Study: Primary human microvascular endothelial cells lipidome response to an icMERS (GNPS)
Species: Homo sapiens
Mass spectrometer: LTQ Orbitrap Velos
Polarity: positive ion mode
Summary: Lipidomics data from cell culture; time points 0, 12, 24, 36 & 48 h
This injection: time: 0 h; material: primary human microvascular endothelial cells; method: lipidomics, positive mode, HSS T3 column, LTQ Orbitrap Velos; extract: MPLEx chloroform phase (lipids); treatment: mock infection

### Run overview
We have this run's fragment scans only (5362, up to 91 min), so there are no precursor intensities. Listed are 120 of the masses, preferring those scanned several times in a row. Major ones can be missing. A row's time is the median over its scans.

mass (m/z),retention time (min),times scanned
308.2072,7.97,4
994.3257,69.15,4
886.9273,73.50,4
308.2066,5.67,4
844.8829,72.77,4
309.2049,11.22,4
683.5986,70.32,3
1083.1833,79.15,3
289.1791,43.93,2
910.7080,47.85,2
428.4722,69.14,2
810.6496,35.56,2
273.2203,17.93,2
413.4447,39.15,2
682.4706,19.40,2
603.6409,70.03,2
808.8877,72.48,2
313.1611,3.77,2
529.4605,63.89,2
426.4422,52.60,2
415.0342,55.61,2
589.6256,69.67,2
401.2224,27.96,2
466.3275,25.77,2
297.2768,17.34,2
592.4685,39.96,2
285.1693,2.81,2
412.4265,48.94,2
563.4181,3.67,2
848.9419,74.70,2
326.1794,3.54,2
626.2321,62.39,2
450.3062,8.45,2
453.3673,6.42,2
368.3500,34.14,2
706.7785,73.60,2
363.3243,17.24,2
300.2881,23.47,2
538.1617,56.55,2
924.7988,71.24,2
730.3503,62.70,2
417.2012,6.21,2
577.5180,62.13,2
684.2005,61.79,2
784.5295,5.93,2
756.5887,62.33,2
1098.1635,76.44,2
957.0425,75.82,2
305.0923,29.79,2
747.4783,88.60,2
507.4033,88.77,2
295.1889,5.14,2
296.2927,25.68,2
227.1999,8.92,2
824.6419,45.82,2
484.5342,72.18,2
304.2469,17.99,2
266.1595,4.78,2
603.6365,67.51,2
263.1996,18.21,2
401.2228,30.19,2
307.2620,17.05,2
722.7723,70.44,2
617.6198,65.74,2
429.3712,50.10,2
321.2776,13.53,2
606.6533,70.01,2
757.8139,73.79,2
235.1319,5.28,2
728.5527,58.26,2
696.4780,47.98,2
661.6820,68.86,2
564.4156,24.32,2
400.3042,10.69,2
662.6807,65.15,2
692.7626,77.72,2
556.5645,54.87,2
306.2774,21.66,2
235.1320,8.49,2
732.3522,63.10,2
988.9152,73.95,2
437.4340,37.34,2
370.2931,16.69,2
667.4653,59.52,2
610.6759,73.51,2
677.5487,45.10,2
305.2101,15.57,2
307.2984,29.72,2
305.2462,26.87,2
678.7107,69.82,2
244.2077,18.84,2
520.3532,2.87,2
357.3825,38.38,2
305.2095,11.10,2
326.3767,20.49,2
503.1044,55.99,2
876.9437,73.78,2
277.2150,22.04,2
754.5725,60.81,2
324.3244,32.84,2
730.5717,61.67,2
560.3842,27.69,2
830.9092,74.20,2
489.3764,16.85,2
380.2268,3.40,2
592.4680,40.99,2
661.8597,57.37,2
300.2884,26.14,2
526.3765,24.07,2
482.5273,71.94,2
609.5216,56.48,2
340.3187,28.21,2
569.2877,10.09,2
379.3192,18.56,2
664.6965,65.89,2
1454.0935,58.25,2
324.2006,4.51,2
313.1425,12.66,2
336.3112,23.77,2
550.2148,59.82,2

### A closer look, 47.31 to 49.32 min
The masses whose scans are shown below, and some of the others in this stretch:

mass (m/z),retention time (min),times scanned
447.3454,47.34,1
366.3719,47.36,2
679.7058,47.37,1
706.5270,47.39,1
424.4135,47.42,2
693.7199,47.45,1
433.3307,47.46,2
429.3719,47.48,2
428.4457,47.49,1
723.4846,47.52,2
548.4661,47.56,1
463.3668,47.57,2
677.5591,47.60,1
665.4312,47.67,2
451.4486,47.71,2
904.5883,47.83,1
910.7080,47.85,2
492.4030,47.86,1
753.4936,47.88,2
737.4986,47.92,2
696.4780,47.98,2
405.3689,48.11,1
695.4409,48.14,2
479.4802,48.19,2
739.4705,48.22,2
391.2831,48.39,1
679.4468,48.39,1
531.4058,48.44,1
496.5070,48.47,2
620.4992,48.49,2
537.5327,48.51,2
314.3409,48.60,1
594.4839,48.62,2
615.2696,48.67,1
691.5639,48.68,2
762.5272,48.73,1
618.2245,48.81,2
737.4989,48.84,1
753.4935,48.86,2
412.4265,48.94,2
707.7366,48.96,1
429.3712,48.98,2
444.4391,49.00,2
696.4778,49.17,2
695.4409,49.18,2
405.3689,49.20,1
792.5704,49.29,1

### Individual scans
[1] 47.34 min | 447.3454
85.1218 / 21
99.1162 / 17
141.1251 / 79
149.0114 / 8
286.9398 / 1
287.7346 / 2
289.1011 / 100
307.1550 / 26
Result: Ion formula probably C28H47O4+. Some main peaks are unassigned, so the spectrum may be mixed.

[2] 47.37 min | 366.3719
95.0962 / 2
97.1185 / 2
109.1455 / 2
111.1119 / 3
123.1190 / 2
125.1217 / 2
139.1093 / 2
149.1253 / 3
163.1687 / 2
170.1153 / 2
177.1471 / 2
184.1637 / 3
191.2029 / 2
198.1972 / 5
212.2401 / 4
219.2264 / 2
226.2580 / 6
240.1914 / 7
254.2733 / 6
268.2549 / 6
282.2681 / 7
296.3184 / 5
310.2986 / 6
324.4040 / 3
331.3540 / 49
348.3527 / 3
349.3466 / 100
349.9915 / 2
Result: The ion is C24H48NO+.

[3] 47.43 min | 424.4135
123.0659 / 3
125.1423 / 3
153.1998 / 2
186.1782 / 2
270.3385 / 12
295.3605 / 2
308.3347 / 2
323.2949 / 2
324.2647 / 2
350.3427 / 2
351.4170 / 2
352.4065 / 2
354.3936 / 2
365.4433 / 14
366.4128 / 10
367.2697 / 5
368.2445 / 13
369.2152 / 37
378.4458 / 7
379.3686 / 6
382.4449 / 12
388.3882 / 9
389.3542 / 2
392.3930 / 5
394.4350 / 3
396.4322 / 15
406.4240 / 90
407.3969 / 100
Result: Ion formula probably C27H54NO2+. A better scan would help confirm this. Some main peaks are unassigned, so the spectrum may be mixed.

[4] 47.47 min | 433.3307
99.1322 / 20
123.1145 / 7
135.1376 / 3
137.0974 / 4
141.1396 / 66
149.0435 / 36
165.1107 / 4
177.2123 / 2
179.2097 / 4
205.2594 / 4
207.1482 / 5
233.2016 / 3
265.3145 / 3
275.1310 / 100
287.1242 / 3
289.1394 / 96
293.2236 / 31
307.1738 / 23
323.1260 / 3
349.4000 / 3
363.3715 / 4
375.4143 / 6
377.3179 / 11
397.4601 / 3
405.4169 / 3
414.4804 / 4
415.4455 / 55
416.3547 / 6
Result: The ion is C27H45O4+. A better scan would help confirm this. Some main peaks are unassigned, so the spectrum may be mixed.

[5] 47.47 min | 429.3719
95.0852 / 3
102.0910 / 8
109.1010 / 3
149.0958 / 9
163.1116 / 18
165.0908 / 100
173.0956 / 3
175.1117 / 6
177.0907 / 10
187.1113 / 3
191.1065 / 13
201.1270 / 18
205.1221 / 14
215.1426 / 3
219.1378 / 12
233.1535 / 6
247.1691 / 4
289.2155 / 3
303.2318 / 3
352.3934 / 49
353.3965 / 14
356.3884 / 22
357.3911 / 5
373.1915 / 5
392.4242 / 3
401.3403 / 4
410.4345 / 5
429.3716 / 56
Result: Assigned product ions: 201.1270 C14H17O+, 165.0908 C10H13O2+, 163.1116 C11H15O+. The ion is C29H49O2+.

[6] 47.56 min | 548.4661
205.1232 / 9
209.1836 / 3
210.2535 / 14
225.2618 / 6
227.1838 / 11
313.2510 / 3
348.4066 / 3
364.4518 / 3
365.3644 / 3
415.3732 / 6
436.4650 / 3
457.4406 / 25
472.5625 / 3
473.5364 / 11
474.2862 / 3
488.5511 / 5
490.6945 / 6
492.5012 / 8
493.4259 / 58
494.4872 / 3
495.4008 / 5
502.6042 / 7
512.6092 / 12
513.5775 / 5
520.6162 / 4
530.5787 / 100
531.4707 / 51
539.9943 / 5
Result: Ion formula probably C34H62NO4+. A better scan would help confirm this. Some main peaks are unassigned, so the spectrum may be mixed.

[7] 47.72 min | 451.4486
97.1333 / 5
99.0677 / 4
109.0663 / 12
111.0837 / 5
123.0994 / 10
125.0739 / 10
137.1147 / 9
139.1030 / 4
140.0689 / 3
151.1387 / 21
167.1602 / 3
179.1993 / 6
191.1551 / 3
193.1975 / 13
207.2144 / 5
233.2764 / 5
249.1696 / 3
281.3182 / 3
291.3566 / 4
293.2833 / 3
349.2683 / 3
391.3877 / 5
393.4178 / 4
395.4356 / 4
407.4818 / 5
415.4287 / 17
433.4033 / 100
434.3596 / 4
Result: Losses from the precursor: 2 H2O to 415.4287. Ion formula probably C30H59O2+. A better scan would help confirm this. Some main peaks are unassigned, so the spectrum may be mixed.

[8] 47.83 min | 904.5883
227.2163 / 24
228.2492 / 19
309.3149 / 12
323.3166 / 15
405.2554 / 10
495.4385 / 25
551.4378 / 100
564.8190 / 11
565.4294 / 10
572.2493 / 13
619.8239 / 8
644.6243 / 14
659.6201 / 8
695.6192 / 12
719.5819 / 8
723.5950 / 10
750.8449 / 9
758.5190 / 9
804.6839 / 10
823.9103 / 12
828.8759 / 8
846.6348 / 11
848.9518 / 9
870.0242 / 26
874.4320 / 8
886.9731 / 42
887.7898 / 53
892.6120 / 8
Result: Assigned product ions: 695.6192 C43H83O6+, 495.4385 C31H59O4+, 309.3149 C21H41O+. Ion formula probably C47H87NO13P+.

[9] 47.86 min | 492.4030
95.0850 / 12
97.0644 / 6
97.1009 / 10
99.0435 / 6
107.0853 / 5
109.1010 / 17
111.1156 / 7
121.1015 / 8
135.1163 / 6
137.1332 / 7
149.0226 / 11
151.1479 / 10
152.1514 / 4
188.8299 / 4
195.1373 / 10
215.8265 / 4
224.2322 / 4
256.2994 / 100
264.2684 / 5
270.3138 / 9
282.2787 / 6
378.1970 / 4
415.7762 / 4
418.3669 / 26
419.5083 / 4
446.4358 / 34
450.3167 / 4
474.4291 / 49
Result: Small ions: 151.1479 C11H19+, 121.1015 C9H13+, 109.1010 C8H13+, 97.1009 C7H13+, 95.0850 C7H11+. No formula scored well. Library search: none.

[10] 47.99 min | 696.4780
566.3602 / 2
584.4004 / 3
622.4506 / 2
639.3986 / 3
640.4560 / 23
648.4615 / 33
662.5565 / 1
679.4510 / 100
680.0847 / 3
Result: Losses from the precursor: NH3 to 679.4510. Tentative formulas, best first: C35H71NO10P+ 0.42. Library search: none.

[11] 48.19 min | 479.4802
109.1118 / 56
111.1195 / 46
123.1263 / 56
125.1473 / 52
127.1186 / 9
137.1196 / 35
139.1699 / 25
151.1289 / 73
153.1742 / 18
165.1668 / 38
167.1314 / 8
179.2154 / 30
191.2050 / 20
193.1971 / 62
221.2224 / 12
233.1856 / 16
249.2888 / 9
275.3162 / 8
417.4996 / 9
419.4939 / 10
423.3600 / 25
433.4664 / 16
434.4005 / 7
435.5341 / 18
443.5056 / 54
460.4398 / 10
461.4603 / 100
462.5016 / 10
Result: Ion formula probably C32H63O2+. A better scan would help confirm this. Some main peaks are unassigned, so the spectrum may be mixed.

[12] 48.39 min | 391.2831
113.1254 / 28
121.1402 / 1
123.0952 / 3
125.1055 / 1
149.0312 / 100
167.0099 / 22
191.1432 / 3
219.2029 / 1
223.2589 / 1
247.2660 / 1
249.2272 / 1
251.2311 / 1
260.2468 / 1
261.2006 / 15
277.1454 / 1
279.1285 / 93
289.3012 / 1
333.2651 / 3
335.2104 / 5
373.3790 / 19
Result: Ion formula probably C24H39O4+. A better scan would help confirm this. Some main peaks are unassigned, so the spectrum may be mixed.

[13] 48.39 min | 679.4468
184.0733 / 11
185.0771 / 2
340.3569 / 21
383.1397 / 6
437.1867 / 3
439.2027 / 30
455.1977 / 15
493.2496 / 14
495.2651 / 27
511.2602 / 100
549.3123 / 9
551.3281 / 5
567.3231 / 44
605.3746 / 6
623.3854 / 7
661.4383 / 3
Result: Assigned ions: 567.3231 C34H48O5P+, 511.2602 C30H40O5P+, 495.2651 C30H40O4P+, 439.2027 C26H32O4P+. Ion formula probably C42H64O5P+.
Possible structures for C42H63O5P [M+H]+ (probability): CC(C)(C)c1ccc(OP(=O)(Oc2ccc(C(C)(C)C)cc2C(C)(C)C)Oc2ccc(C(C)(C)CO)cc2C(C)(C)C)c(C(C)(C)C)c1 (in silico): 0.14; none of these: 0.86

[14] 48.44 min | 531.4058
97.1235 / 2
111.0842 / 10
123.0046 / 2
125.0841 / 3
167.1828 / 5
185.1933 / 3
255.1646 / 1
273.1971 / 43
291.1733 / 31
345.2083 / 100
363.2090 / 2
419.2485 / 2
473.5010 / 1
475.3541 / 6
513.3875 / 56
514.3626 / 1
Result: Ion formula probably C30H59O5S+. A better scan would help confirm this.

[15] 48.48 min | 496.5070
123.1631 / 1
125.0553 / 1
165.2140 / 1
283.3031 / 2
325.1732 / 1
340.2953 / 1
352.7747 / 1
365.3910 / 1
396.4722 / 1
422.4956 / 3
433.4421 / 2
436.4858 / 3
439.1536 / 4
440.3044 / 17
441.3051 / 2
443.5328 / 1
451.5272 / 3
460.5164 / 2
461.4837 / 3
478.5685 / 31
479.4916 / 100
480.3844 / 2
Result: The ion is C32H66NO2+. A better scan would help confirm this. Some main peaks are unassigned, so the spectrum may be mixed.

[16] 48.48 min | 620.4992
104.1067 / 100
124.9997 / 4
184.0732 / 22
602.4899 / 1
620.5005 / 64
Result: Fragment formulas: 184.0732 C5H15NO4P+, 104.1067 C5H14NO+. [M+H]+ of LPC O-26:1, C34H70NO6P.

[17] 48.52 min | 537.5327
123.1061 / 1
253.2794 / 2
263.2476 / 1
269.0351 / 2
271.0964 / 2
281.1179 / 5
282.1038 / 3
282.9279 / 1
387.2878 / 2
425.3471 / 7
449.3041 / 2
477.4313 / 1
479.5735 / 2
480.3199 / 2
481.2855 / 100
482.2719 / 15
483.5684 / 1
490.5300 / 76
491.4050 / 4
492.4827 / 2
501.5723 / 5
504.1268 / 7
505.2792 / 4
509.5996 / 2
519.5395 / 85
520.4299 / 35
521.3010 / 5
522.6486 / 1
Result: Ion formula probably C34H69N2O2+. A better scan would help confirm this.

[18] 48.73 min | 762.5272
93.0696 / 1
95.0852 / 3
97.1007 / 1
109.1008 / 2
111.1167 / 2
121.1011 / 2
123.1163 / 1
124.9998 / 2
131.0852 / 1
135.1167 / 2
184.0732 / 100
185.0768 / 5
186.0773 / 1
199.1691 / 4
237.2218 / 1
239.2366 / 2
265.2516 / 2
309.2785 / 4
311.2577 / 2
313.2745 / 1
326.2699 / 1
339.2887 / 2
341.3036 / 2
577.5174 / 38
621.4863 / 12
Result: Fragments are those of a phosphatidylserine. Mass fits PS 34:1, C40H76NO10P, as [M+H]+.

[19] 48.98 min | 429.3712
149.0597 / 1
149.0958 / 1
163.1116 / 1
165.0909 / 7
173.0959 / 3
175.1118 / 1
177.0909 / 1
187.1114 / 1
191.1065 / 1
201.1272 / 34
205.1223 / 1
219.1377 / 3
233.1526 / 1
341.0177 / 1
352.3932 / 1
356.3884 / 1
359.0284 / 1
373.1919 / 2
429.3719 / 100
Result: Assigned ions: 219.1377 C14H19O2+, 201.1272 C14H17O+, 173.0959 C12H13O+, 165.0909 C10H13O2+. Ion formula probably C29H49O2+.

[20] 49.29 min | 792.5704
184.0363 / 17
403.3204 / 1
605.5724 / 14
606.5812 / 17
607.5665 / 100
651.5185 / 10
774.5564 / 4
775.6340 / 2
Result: Fragment formulas: 651.5185 C39H71O7+, 607.5665 C39H75O4+, 606.5812 C39H76NO3+, 184.0363 C4H11NO5P+. Lipid: PS 36:0 (C42H82NO10P, [M+H]+). Sum composition; the individual chains are not resolved.

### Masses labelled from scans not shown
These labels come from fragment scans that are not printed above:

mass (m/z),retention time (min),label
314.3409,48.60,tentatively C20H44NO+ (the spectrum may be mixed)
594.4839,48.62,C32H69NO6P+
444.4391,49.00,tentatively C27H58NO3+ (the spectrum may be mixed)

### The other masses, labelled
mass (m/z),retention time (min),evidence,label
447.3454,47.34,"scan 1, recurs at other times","tentatively C28H47O4+ (the spectrum may be mixed) (perhaps background, or a peak's tail)"
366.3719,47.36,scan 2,C24H48NO+
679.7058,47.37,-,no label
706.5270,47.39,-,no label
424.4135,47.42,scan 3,tentatively C27H54NO2+ (the spectrum may be mixed)
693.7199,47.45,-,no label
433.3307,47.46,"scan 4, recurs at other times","probably C27H45O4+ (the spectrum may be mixed) (perhaps background, or a peak's tail)"
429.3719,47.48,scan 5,C29H49O2+
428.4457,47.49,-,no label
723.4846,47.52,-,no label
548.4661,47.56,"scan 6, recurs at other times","tentatively C34H62NO4+ (the spectrum may be mixed) (perhaps background, or a peak's tail)"
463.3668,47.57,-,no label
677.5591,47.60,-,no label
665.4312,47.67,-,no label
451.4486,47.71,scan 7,tentatively C30H59O2+ (the spectrum may be mixed)
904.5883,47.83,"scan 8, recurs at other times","tentatively C47H87NO13P+ (perhaps background, or a peak's tail)"
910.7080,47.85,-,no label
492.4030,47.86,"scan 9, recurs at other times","no label (perhaps background, or a peak's tail)"
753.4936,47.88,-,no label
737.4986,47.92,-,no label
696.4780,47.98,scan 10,no label
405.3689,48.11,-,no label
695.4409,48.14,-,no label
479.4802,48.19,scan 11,tentatively C32H63O2+ (the spectrum may be mixed)
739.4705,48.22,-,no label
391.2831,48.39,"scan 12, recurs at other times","tentatively C24H39O4+ (the spectrum may be mixed) (perhaps background, or a peak's tail)"
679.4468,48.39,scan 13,tentatively C42H64O5P+
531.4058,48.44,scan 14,tentatively C30H59O5S+
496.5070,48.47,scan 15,probably C32H66NO2+ (the spectrum may be mixed)
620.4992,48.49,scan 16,"LPC O-26:1, C34H70NO6P [M+H]+"
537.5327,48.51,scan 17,tentatively C34H69N2O2+
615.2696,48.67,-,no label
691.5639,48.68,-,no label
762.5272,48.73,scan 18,"PS 34:1, C40H76NO10P [M+H]+"
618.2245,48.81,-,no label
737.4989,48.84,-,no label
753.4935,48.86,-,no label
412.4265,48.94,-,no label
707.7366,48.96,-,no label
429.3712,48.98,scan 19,tentatively C29H49O2+
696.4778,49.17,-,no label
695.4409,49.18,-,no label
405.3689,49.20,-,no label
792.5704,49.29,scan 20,"PS 36:0, C42H82NO10P [M+H]+"